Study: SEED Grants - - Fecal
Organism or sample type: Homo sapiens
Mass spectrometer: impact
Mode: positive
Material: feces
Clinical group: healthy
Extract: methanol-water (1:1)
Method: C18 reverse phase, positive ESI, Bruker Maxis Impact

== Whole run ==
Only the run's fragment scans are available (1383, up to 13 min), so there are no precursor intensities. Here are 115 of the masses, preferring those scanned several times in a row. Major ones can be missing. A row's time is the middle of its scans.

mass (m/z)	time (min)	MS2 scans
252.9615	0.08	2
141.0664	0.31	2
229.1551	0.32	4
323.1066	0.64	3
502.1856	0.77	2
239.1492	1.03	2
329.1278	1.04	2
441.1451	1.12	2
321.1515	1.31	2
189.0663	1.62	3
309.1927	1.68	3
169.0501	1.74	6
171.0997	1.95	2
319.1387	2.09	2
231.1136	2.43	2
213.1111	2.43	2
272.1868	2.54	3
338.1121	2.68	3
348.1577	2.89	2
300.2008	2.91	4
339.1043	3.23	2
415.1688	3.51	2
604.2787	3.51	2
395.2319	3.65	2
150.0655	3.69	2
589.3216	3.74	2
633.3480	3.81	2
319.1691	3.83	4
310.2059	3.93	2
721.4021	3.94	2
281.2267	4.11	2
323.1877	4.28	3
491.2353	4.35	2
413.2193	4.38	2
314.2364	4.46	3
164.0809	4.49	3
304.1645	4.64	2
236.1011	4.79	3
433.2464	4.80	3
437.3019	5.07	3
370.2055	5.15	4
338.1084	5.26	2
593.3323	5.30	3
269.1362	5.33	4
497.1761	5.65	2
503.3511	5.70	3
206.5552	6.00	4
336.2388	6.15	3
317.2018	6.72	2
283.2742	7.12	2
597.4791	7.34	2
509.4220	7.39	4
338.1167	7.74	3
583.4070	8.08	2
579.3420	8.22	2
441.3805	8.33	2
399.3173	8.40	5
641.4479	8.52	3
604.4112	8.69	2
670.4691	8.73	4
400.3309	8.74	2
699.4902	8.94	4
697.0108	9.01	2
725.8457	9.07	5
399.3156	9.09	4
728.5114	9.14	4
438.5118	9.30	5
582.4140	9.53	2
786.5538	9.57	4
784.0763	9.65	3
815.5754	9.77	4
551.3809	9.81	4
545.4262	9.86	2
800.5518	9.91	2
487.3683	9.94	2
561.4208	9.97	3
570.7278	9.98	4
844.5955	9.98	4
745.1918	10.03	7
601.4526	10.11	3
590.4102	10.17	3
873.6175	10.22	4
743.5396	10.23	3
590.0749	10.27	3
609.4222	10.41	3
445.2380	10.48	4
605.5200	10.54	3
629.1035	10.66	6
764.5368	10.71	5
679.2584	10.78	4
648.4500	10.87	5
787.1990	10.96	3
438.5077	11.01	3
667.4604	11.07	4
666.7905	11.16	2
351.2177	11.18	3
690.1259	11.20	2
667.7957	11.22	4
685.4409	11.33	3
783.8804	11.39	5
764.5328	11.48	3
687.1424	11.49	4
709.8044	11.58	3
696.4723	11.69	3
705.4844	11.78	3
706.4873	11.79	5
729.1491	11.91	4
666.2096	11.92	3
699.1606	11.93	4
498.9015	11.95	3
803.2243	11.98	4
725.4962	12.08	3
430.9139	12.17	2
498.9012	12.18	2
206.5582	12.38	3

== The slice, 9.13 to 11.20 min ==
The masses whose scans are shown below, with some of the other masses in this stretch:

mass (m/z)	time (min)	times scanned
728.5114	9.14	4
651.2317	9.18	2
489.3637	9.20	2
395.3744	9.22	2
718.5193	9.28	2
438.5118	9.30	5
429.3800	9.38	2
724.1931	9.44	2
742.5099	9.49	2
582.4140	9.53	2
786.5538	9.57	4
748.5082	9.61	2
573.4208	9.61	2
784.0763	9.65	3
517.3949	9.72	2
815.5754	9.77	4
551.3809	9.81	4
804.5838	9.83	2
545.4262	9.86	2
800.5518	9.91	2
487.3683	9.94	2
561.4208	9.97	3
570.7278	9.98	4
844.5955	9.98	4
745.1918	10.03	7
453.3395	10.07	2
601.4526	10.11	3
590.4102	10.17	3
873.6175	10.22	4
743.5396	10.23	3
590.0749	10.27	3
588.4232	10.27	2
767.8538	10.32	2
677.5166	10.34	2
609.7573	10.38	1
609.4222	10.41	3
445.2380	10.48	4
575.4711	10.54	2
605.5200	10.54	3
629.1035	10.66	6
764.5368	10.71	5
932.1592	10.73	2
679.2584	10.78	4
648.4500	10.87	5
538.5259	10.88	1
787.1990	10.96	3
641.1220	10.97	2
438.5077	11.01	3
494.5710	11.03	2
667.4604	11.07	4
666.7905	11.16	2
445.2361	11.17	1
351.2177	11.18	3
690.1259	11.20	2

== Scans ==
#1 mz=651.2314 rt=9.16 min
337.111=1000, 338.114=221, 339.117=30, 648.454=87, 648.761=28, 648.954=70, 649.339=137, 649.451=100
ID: Tentative formulas, best first: C31H39O15+ 0.16.

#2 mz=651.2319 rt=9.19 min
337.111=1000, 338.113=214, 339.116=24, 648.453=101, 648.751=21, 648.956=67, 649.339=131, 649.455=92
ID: Tentative formulas, best first: C31H39O15+ 0.21.

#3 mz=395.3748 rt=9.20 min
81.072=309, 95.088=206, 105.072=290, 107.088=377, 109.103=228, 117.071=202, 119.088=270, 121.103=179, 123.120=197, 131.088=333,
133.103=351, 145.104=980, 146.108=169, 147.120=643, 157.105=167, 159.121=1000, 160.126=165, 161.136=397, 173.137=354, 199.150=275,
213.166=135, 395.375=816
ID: Fragments with one fitting formula: 81.072 C6H9+.

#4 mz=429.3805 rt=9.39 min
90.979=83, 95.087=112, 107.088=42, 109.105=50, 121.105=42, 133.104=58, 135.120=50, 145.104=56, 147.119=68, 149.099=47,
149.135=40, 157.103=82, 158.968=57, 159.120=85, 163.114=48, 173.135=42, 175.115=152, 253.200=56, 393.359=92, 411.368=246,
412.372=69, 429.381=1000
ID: Losses from the precursor: H2O to 411.368, 2 H2O to 393.359. Fragments with one fitting formula: 95.087 C7H11+.

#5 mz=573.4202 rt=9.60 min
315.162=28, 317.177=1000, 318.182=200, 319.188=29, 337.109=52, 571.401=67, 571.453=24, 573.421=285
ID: Ion C33H58NaO6+, likely [M+Na]+ of C33H58O6; structure open. Some main peaks are unassigned, so the spectrum may be mixed.

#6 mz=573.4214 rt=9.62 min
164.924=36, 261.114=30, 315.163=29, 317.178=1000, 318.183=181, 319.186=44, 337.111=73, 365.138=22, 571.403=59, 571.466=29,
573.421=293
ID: Ion C33H58NaO6+, likely [M+Na]+ of C33H58O6; structure open. Some main peaks are unassigned, so the spectrum may be mixed.

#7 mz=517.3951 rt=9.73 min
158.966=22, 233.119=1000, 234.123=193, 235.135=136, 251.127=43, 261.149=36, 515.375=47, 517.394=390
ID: Tentative formulas, best first: C32H53O5+ 0.09.

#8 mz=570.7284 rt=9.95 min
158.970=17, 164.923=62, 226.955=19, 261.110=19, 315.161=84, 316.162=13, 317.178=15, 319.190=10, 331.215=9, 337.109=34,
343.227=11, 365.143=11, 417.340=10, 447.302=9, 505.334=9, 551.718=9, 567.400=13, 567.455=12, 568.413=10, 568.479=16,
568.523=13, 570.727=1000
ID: Reads as inorganic or metal-containing ion. A better scan would help confirm this.

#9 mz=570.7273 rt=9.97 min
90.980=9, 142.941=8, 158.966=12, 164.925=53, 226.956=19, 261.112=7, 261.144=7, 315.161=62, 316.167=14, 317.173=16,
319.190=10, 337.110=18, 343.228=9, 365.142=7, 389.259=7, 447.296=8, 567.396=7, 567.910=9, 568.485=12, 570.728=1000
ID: Reads as inorganic or metal-containing ion. A better scan would help confirm this.

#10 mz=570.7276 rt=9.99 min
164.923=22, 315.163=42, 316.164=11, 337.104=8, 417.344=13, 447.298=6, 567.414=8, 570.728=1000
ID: Reads as inorganic or metal-containing ion. A better scan would help confirm this.

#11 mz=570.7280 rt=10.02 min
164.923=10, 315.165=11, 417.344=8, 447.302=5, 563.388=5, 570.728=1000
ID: Reads as inorganic or metal-containing ion. A better scan would help confirm this.

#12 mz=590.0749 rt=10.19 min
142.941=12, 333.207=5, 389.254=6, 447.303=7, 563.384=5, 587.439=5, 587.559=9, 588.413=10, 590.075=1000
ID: Reads as inorganic or metal-containing ion. A better scan would help confirm this.

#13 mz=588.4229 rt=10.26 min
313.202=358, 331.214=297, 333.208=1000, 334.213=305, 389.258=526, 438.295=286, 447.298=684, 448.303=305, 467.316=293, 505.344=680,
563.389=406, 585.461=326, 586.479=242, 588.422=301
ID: Tentative formulas, best first: C35H58NO6+ 0.11.

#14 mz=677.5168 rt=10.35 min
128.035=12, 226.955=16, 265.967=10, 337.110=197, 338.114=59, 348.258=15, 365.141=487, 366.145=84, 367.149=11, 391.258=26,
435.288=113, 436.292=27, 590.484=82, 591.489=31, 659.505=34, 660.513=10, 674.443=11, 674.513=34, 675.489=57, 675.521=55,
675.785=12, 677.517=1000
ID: Tentative formulas, best first: C37H74O8P+ 0.68. The first would be C37H73O8P as [M+H]+. Under C37H74O8P+: peaks explained: 659.505 C37H72O7P+, 435.288 C22H44O6P+, 391.258 C20H40O5P+.

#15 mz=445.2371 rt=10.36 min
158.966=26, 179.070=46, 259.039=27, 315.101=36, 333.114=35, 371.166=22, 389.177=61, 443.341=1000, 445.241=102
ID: Best ion formula, uncertain: C20H39NaO7P+. This spectrum alone may not be enough to confirm it. Some main peaks are unassigned, so the spectrum may be mixed.

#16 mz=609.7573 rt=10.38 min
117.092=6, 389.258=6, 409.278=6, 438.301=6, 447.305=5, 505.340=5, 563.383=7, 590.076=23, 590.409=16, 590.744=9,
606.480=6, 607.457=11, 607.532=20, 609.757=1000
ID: Reads as inorganic or metal-containing ion. A better scan would help confirm this.

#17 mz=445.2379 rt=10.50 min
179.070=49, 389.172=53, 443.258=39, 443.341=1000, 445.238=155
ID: Best ion formula, uncertain: C20H39NaO7P+. A better scan would help confirm this. Some main peaks are unassigned, so the spectrum may be mixed.

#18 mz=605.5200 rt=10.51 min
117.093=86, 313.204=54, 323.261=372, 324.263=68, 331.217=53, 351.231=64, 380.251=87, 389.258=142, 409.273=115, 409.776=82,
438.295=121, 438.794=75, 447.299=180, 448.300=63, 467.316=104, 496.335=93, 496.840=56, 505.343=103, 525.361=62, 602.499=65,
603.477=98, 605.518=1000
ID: Best ion formula, uncertain: C36H70NaO5+. This ion alone may not settle the call.

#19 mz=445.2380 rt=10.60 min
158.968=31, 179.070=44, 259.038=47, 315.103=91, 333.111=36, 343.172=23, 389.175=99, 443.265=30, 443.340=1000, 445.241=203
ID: Best ion formula, uncertain: C20H39NaO7P+. A better scan would help confirm this. Some main peaks are unassigned, so the spectrum may be mixed.

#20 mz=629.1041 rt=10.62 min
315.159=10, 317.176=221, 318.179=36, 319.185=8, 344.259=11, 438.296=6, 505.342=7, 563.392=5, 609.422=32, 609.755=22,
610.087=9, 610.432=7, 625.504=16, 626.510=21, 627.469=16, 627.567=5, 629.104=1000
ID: Reads as inorganic or metal-containing ion. A better scan would help confirm this.

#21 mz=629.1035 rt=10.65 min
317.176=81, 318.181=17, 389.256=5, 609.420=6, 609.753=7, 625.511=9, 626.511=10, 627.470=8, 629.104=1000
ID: Reads as inorganic or metal-containing ion. A better scan would help confirm this.

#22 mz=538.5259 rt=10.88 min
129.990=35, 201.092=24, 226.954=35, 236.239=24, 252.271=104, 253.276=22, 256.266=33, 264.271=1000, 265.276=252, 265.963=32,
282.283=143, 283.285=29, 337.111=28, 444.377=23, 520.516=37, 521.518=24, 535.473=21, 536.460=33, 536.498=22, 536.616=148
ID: Probably Cer 34:1;O2, C34H67NO3, as [M+H]+. A better scan would help confirm this.
Fragment ions: 252.271: C17H34N+ | 264.271: C18H34N+ | 282.283: C18H36NO+

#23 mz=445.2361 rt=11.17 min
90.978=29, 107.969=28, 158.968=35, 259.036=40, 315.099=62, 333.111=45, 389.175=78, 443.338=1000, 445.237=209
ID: Best ion formula, uncertain: C20H39NaO7P+. Some main peaks are unassigned, so the spectrum may be mixed.

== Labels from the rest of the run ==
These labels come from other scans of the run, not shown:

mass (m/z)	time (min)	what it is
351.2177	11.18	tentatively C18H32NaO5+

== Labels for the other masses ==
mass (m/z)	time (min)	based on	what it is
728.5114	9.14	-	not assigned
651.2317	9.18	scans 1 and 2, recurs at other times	not assigned (perhaps background, or a peak's tail)
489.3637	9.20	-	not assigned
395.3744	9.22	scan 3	not assigned
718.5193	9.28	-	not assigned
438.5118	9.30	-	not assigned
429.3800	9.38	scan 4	not assigned
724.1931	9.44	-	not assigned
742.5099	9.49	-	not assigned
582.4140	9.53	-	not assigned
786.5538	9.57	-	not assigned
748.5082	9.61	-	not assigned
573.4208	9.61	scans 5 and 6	probably C33H58O6 [M+Na]+ (the spectrum may be mixed)
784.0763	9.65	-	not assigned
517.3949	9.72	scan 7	not assigned
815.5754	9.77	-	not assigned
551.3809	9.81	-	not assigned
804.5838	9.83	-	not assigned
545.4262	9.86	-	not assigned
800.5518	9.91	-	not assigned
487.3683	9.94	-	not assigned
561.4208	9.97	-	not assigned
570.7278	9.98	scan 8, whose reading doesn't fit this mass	not assigned
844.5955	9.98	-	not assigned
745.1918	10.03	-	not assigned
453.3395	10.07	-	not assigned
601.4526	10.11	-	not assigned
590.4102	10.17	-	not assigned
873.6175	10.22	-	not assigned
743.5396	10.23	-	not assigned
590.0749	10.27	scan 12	probably an inorganic or metal-containing ion
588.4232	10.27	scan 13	not assigned
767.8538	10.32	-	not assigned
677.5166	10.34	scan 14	not assigned
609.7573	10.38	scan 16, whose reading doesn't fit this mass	not assigned
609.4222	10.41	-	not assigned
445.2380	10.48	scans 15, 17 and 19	tentatively C20H39NaO7P+ (the spectrum may be mixed)
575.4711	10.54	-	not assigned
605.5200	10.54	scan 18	tentatively C36H70NaO5+
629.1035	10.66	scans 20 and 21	probably an inorganic or metal-containing ion
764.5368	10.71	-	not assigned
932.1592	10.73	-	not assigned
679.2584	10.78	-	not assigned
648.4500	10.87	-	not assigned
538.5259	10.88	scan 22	likely Cer 34:1;O2, C34H67NO3 [M+H]+
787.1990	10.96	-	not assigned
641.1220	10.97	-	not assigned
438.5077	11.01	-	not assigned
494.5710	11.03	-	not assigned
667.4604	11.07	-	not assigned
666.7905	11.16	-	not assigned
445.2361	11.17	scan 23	tentatively C20H39NaO7P+ (the spectrum may be mixed)
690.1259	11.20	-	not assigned